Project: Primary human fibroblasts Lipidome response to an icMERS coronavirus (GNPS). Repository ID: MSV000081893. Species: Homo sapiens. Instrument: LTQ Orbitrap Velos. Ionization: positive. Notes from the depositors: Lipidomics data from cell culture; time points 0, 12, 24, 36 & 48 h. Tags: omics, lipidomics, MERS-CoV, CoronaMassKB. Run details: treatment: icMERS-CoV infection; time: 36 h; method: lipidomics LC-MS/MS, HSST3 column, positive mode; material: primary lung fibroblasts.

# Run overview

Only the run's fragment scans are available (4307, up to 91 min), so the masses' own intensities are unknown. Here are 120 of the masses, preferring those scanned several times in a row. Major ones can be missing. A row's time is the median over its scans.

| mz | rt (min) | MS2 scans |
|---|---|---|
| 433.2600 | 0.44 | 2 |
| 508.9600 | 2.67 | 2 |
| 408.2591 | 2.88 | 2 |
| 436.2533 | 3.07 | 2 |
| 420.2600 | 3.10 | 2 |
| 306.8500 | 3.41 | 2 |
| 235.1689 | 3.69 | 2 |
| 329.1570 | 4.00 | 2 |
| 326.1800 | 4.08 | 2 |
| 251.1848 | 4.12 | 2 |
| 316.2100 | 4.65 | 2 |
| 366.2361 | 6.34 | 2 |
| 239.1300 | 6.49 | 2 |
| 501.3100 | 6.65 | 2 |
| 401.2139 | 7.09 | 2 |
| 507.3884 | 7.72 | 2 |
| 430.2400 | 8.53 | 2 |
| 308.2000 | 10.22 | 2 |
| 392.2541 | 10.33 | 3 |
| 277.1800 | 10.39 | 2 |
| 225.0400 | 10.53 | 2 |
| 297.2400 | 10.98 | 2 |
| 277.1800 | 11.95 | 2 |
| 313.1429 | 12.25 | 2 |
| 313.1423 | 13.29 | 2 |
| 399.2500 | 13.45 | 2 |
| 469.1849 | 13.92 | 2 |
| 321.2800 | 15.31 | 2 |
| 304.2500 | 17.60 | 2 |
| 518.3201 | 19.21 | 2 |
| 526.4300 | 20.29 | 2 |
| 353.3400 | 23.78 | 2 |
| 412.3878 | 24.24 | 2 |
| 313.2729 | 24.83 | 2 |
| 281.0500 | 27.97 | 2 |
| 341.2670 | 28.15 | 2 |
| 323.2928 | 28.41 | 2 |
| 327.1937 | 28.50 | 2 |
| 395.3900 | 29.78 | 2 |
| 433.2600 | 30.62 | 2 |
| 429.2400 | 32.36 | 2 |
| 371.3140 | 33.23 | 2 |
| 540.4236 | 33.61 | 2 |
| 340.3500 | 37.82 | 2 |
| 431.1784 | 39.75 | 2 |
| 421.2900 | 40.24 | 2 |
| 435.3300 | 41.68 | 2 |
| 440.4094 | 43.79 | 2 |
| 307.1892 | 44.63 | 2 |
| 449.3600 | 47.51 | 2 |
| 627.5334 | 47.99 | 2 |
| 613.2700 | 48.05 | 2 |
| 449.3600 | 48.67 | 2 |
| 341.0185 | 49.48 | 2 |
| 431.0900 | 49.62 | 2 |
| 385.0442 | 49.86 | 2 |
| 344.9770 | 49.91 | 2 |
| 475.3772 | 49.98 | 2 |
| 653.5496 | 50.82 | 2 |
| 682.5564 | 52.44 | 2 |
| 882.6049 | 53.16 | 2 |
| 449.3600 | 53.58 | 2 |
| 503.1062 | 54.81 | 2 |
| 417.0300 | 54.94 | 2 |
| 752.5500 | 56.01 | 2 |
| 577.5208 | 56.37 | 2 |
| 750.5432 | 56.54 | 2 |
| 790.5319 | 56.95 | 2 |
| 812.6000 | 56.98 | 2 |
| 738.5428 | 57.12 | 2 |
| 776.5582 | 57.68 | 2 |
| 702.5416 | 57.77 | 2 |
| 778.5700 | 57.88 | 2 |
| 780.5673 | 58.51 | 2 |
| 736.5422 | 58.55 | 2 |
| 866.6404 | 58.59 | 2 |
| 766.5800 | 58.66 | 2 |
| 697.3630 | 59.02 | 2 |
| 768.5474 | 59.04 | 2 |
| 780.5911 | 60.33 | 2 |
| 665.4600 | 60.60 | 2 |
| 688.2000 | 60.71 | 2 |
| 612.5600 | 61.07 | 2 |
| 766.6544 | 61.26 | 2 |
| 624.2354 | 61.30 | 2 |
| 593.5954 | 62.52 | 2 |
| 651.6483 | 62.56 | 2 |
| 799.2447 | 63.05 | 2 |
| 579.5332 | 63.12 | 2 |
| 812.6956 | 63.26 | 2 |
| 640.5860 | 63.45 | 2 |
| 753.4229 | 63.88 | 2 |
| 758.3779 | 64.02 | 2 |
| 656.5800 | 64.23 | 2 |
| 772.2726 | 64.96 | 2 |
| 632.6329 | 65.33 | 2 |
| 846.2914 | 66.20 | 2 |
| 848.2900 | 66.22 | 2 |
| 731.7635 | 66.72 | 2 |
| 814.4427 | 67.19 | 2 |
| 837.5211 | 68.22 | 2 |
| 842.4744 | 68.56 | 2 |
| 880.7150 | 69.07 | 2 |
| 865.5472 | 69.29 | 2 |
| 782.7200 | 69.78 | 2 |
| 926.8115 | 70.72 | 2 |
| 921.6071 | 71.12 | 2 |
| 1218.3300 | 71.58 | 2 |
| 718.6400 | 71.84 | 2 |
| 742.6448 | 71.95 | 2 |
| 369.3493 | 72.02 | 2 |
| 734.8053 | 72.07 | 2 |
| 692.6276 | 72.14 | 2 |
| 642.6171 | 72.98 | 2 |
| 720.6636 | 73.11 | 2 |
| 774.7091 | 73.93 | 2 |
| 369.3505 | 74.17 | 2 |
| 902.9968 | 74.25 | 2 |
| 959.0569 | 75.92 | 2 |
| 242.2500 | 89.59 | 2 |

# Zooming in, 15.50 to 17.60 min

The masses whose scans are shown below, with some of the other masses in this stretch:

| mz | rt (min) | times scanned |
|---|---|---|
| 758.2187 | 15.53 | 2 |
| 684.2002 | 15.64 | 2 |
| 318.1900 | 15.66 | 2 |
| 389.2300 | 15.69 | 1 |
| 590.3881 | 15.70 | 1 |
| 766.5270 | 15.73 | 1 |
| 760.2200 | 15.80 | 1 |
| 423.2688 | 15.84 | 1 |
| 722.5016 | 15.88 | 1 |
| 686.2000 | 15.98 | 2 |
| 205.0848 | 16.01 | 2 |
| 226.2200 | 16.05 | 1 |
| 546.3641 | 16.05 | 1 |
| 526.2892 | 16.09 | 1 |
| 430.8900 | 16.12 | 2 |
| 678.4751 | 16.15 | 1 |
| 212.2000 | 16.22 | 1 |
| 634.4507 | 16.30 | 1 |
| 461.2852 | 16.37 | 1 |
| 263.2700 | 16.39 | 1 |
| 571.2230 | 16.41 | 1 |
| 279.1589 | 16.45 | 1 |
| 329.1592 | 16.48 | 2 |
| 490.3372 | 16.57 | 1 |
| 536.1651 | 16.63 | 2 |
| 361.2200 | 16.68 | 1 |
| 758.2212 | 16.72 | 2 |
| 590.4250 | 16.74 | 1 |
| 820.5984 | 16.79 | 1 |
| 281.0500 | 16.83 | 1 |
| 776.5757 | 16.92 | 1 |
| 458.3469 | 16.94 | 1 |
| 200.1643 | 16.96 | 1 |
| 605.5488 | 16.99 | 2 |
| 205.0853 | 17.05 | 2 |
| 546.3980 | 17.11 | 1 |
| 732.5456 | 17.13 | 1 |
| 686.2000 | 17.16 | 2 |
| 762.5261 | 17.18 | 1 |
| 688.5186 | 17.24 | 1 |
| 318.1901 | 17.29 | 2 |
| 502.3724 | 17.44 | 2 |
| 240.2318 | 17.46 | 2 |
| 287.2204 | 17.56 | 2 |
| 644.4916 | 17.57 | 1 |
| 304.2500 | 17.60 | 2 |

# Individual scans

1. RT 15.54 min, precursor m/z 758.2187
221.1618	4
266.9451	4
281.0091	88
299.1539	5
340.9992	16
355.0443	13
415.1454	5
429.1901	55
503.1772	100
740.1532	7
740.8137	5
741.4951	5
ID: Reads as siloxane background ion. This scan alone may not settle the call. Estimated probability 0.93.

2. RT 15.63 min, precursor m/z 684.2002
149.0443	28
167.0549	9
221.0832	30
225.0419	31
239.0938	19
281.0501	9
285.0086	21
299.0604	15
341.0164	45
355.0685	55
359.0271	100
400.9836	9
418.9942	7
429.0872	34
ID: Reads as siloxane background ion. Estimated probability 0.95.

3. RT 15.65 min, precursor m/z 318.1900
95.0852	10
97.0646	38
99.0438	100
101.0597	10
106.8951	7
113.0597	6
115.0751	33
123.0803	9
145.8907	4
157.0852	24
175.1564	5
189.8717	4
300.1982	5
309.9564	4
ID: C15H28NO6+; most likely C15H24O6 as [M+NH4]+. No structure assigned. Estimated probability 0.91.

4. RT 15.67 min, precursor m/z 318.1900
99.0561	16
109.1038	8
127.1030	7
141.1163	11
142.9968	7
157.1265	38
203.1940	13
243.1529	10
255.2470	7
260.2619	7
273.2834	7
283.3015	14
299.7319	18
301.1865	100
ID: Ion formula C15H28NO6+; adduct and structure open. This scan alone may not settle the call. Some main peaks are unassigned, so the spectrum may be mixed.

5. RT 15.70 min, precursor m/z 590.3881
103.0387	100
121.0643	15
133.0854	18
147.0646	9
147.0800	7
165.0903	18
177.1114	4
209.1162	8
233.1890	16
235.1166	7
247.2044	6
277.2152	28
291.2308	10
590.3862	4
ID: C30H56NO10+; most likely C30H52O10 as [M+NH4]+. No structure assigned. Estimated probability 0.98. Class: Benzene and substituted derivatives.
Structure candidates for C30H52O10 [M+NH4]+, most likely first:
- CC(C)(C)CC(C)(C)c1ccc(OCCOCCOCCOCCOCCOCCOCCOCC(=O)O)cc1 (in silico), p=20%
- CCCCCCCCc1ccc(OCCOCCOCCOCCOCCOCCOCCOCC(=O)O)cc1, p=8%
- none of these, p=72%

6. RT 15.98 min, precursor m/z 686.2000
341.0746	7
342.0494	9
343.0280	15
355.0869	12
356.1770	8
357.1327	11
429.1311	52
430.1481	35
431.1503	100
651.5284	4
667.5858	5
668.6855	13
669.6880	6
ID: Reads as siloxane background ion. This scan alone may not settle the call. Estimated probability 0.93.

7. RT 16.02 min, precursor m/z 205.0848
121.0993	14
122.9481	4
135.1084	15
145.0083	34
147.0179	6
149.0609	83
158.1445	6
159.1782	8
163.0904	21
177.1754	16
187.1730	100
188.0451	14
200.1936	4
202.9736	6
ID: Tentative composition C12H13O3+. This scan alone may not settle the call. Some main peaks are unassigned, so the spectrum may be mixed.

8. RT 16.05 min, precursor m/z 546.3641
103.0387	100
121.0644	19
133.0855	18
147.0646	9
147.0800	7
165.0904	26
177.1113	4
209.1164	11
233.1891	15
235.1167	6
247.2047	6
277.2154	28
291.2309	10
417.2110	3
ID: C28H52NO9+; most likely C28H48O9 as [M+NH4]+. No structure assigned. Estimated probability 0.99. Class: Benzene and substituted derivatives.
Structure candidates for C28H48O9 [M+NH4]+, most likely first:
- CC(C)(C)CC(C)(C)c1ccc(OCCOCCOCCOCCOCCOCCOCC(=O)O)cc1 (in silico), p=21%
- none of these, p=79%

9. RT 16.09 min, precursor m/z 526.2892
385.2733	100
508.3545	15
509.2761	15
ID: lysophosphatidylethanolamine; LPE 22:6; C27H44NO7P; [M+H]+. The chain is known only by its carbons and double bonds.

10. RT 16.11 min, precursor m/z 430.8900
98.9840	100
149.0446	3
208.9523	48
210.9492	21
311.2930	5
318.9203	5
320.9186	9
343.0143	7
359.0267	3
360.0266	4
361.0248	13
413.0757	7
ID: Reads as inorganic or metal-containing ion. Estimated probability 0.80.

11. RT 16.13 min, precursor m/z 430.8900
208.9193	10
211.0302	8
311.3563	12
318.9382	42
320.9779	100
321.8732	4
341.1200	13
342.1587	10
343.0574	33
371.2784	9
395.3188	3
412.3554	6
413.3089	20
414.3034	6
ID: Reads as inorganic or metal-containing ion. This scan alone may not settle the call. Estimated probability 0.78.

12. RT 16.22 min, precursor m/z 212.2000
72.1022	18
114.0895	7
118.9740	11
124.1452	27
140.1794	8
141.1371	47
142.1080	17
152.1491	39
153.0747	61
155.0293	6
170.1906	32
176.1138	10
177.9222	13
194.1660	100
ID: Precursor loses C2H2O to 170.1906. Tentative composition C13H26NO+. Some main peaks are unassigned, so the spectrum may be mixed.

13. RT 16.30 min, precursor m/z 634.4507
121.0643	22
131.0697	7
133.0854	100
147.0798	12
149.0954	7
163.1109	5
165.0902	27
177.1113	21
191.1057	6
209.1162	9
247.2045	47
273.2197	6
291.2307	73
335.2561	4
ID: Nonoxynol-9, CCCCCCCCCc1ccc(OCCOCCOCCOCCOCCOCCOCCOCCOCCO)cc1 or a close isomer (C33H60O10, [M+NH4]+). Estimated probability 1.00. Class: Phenol ethers.
Structure candidates for C33H60O10 [M+NH4]+, most likely first:
- Nonoxynol-9, CCCCCCCCCc1ccc(OCCOCCOCCOCCOCCOCCOCCOCCOCCO)cc1, p=39%
- CCC(C)CC(C)(CC)c1ccc(OCCOCCOCCOCCOCCOCCOCCOCCOCCO)cc1, p=6%
- CCC(C)CCC(CC)c1ccc(OCCOCCOCCOCCOCCOCCOCCOCCOCCO)cc1, p=5%
- CCCCCCC(C)(C)c1ccc(OCCOCCOCCOCCOCCOCCOCCOCCOCCO)cc1, p=4%
- none of these, p=46%

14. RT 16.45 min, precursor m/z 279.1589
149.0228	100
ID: Tentative: Dibutyl phthalate (C16H22O4, [M+H]+), c1cccc(C(=O)OCCCC)c1C(=O)OCCCC, or a close isomer. Compound class: Benzene and substituted derivatives.

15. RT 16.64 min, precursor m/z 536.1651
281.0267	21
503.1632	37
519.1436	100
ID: Reads as siloxane background ion. This scan alone may not settle the call. Estimated probability 0.93.

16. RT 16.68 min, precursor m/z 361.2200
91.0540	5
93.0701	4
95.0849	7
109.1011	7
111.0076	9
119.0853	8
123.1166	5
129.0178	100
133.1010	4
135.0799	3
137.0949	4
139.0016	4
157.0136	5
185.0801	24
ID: Likely Tributyl citrate, CCCCOC(=O)CC(O)(CC(=O)OCCCC)C(=O)OCCCC (C18H32O7, [M+H]+). Estimated probability 0.77. Class: Carboxylic acids and derivatives.
Structure candidates for C18H32O7 [M+H]+, most likely first:
- Tributyl citrate, CCCCOC(=O)CC(O)(CC(=O)OCCCC)C(=O)OCCCC, p=77%
- tris(2-methylpropyl) 2-hydroxypropane-1,2,3-tricarboxylate, CC(C)COC(=O)CC(O)(CC(=O)OCC(C)C)C(=O)OCC(C)C, p=5%
- none of these, p=18%

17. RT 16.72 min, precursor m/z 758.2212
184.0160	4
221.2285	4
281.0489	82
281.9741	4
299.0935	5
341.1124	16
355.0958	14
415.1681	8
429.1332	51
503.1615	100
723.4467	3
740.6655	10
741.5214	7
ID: Reads as siloxane background ion. This scan alone may not settle the call. Estimated probability 0.93.

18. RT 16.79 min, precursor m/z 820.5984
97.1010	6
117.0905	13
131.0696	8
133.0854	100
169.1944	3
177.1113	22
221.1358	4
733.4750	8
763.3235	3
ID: C40H86NO15+; most likely C40H82O15 as [M+NH4]+. No structure assigned. Estimated probability 0.94. Class: Organooxygen compounds.
Structure candidates for C40H82O15 [M+NH4]+, most likely first:
- CCCCCCCCCCCCOCCOCCOCCOCCOCCOCCOCCOCCOCCOCCOCCOCCOCCOCCO, p=45%
- none of these, p=55%

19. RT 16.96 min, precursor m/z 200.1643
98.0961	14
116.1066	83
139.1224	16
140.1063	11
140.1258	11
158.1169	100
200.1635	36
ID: Precursor loses C3H6 to 158.1169. C11H22NO2+; most likely C11H21NO2 as [M+H]+. No structure assigned. Estimated probability 0.74.

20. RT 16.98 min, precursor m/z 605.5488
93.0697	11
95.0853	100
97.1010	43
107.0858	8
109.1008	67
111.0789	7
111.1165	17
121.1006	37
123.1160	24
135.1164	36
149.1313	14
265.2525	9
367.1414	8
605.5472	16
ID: C39H73O4+; most likely C39H74O5 as [M+H-H2O]+. No structure assigned. Estimated probability 0.91. Class: Glycerolipids.

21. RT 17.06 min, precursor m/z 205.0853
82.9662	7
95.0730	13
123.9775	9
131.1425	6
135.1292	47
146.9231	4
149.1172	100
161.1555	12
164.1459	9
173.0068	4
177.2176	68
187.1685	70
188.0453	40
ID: Ion formula C12H13O3+; adduct and structure open. This scan alone may not settle the call. Some main peaks are unassigned, so the spectrum may be mixed.

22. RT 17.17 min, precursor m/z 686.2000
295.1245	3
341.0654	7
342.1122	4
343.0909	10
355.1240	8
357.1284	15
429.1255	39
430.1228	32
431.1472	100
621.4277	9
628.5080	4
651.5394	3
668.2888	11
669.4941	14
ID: Reads as siloxane background ion. This scan alone may not settle the call. Estimated probability 0.93.

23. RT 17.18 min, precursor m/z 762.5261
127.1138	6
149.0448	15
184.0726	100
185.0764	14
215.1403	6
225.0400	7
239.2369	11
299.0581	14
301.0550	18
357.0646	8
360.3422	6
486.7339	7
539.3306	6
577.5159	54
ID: Lipid: PS 34:1 (C40H76NO10P, [M+H]+).

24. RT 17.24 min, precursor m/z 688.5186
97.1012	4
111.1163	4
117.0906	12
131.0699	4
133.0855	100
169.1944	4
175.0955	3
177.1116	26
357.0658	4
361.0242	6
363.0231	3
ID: C34H74NO12+; most likely C34H70O12 as [M+NH4]+. No structure assigned. Estimated probability 0.97.
Structure candidates for C34H70O12 [M+NH4]+, most likely first:
- CCCCCCCCCCCCOCCOCCOCCOCCOCCOCCOCCOCCOCCOCCOCCO, p=50%
- none of these, p=50%

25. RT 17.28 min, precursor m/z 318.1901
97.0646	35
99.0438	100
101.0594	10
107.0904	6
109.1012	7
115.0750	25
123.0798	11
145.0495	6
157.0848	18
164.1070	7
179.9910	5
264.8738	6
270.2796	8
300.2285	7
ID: C15H28NO6+; most likely C15H24O6 as [M+NH4]+. No structure assigned. Estimated probability 0.88.

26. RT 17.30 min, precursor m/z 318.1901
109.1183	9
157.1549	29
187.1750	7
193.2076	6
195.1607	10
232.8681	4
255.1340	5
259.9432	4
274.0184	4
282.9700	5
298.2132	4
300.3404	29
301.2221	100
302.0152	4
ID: Ion formula C15H28NO6+; adduct and structure open. This scan alone may not settle the call. Some main peaks are unassigned, so the spectrum may be mixed.

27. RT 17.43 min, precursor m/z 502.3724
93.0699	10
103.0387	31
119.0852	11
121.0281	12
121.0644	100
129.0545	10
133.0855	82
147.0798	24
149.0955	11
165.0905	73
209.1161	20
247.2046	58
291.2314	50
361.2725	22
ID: Tentatively CCCCCCCCCc1ccc(OCCOCCOCCOCCOCCOCCO)cc1 or a related isomer (C27H48O7, [M+NH4]+). Estimated probability 0.51. Class: Benzene and substituted derivatives.
Structure candidates for C27H48O7 [M+NH4]+, most likely first:
- CCCCCCCCCc1ccc(OCCOCCOCCOCCOCCOCCO)cc1, p=31%
- CCCCCCC(C)(C)c1ccc(OCCOCCOCCOCCOCCOCCO)cc1, p=29%
- CCC(C)CCC(CC)c1ccc(OCCOCCOCCOCCOCCOCCO)cc1, p=4%
- none of these, p=36%

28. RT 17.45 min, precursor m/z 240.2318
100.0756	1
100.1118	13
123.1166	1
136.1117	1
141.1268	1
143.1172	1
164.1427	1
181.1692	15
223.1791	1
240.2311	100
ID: Tentative composition C15H30NO+.

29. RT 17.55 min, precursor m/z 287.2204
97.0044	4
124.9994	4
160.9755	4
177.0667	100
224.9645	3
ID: Ion formula C16H31O4+; adduct and structure open. This scan alone may not settle the call. Some main peaks are unassigned, so the spectrum may be mixed.

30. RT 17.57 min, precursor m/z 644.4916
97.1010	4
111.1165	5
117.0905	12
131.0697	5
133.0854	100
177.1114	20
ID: Tentatively CCCCCCCCCCCCOCCOCCOCCOCCOCCOCCOCCOCCOCCOCCO or a related isomer (C32H66O11, [M+NH4]+). Estimated probability 0.64. Class: Organooxygen compounds. This scan alone may not settle the call.

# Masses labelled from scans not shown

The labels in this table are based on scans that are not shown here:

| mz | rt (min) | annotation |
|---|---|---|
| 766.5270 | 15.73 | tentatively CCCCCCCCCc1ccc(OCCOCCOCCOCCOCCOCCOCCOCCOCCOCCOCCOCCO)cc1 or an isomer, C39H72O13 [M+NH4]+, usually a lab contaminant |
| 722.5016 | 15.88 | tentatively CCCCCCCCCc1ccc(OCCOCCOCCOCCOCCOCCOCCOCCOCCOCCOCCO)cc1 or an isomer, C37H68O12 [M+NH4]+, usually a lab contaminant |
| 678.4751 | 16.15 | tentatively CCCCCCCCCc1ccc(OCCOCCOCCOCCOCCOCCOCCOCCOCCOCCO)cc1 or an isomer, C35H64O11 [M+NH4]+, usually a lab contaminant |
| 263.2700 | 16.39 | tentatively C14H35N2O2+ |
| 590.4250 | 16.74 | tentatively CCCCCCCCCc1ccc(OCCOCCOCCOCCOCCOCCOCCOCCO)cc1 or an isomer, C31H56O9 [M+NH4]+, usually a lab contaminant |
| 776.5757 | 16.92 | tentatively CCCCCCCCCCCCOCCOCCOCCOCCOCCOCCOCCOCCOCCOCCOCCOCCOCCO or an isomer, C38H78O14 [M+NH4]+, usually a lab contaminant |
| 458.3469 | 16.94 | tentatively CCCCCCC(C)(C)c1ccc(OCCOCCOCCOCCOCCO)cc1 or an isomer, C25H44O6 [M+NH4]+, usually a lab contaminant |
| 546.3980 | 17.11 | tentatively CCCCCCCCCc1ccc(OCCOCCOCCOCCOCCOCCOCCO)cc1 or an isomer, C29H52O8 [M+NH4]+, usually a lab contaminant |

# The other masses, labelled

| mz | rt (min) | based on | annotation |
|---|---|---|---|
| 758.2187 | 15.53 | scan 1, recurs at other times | probably a siloxane background ion (perhaps background, or a peak's tail) |
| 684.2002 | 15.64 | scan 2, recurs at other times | probably a siloxane background ion (perhaps background, or a peak's tail) |
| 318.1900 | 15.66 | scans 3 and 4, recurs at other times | probably C15H24O6 [M+NH4]+ (perhaps background, or a peak's tail) |
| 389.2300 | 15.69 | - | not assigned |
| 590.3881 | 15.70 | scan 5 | probably C30H52O10 [M+NH4]+, in a PEG-type series, so probably a contaminant |
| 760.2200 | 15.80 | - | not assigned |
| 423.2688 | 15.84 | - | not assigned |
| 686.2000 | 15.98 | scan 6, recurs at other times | probably a siloxane background ion (perhaps background, or a peak's tail) |
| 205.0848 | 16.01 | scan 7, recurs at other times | tentatively C12H13O3+ (the spectrum may be mixed) (perhaps background, or a peak's tail) |
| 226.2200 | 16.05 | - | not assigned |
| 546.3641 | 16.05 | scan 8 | probably C28H48O9 [M+NH4]+, in a PEG-type series, so probably a contaminant |
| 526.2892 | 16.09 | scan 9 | LPE 22:6, C27H44NO7P [M+H]+ |
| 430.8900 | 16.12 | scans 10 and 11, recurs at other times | probably an inorganic or metal-containing ion (perhaps background, or a peak's tail) |
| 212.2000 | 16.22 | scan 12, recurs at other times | tentatively C13H26NO+ (the spectrum may be mixed) (perhaps background, or a peak's tail) |
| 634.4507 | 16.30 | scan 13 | Nonoxynol-9 or an isomer, C33H60O10 [M+NH4]+, usually a lab contaminant |
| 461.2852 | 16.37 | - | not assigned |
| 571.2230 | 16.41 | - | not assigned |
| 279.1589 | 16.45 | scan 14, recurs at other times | tentatively Dibutyl phthalate or an isomer, C16H22O4 [M+H]+, usually a lab contaminant (perhaps background, or a peak's tail) |
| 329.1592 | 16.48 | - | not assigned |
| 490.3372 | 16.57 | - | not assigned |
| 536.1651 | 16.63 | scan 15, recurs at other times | probably a siloxane background ion (perhaps background, or a peak's tail) |
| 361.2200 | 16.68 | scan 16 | likely Tributyl citrate, C18H32O7 [M+H]+, usually a lab contaminant |
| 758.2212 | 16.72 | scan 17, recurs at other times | probably a siloxane background ion (perhaps background, or a peak's tail) |
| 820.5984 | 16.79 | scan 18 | probably C40H82O15 [M+NH4]+, in a PEG-type series, so probably a contaminant |
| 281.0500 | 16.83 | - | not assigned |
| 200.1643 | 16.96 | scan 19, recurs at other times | probably C11H21NO2 [M+H]+ (perhaps background, or a peak's tail) |
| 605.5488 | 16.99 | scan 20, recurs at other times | probably C39H74O5 [M+H-H2O]+ (perhaps background, or a peak's tail) |
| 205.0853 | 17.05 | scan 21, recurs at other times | probably C12H13O3+ (the spectrum may be mixed) (perhaps background, or a peak's tail) |
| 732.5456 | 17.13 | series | likely an ethoxylated polymer, one of a series 44.026 Da apart in neutral mass |
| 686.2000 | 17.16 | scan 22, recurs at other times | probably a siloxane background ion (perhaps background, or a peak's tail) |
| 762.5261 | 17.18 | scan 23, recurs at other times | PS 34:1, C40H76NO10P [M+H]+ (perhaps background, or a peak's tail) |
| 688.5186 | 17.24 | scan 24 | probably C34H70O12 [M+NH4]+, in a PEG-type series, so probably a contaminant |
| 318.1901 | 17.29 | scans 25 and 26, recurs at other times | probably C15H24O6 [M+NH4]+ (perhaps background, or a peak's tail) |
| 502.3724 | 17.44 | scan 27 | tentatively CCCCCCCCCc1ccc(OCCOCCOCCOCCOCCOCCO)cc1 or an isomer, C27H48O7 [M+NH4]+, usually a lab contaminant |
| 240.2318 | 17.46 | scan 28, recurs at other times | tentatively C15H30NO+ (perhaps background, or a peak's tail) |
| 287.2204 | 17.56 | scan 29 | probably C16H31O4+ (the spectrum may be mixed) |
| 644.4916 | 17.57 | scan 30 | tentatively CCCCCCCCCCCCOCCOCCOCCOCCOCCOCCOCCOCCOCCOCCO or an isomer, C32H66O11 [M+NH4]+, usually a lab contaminant |
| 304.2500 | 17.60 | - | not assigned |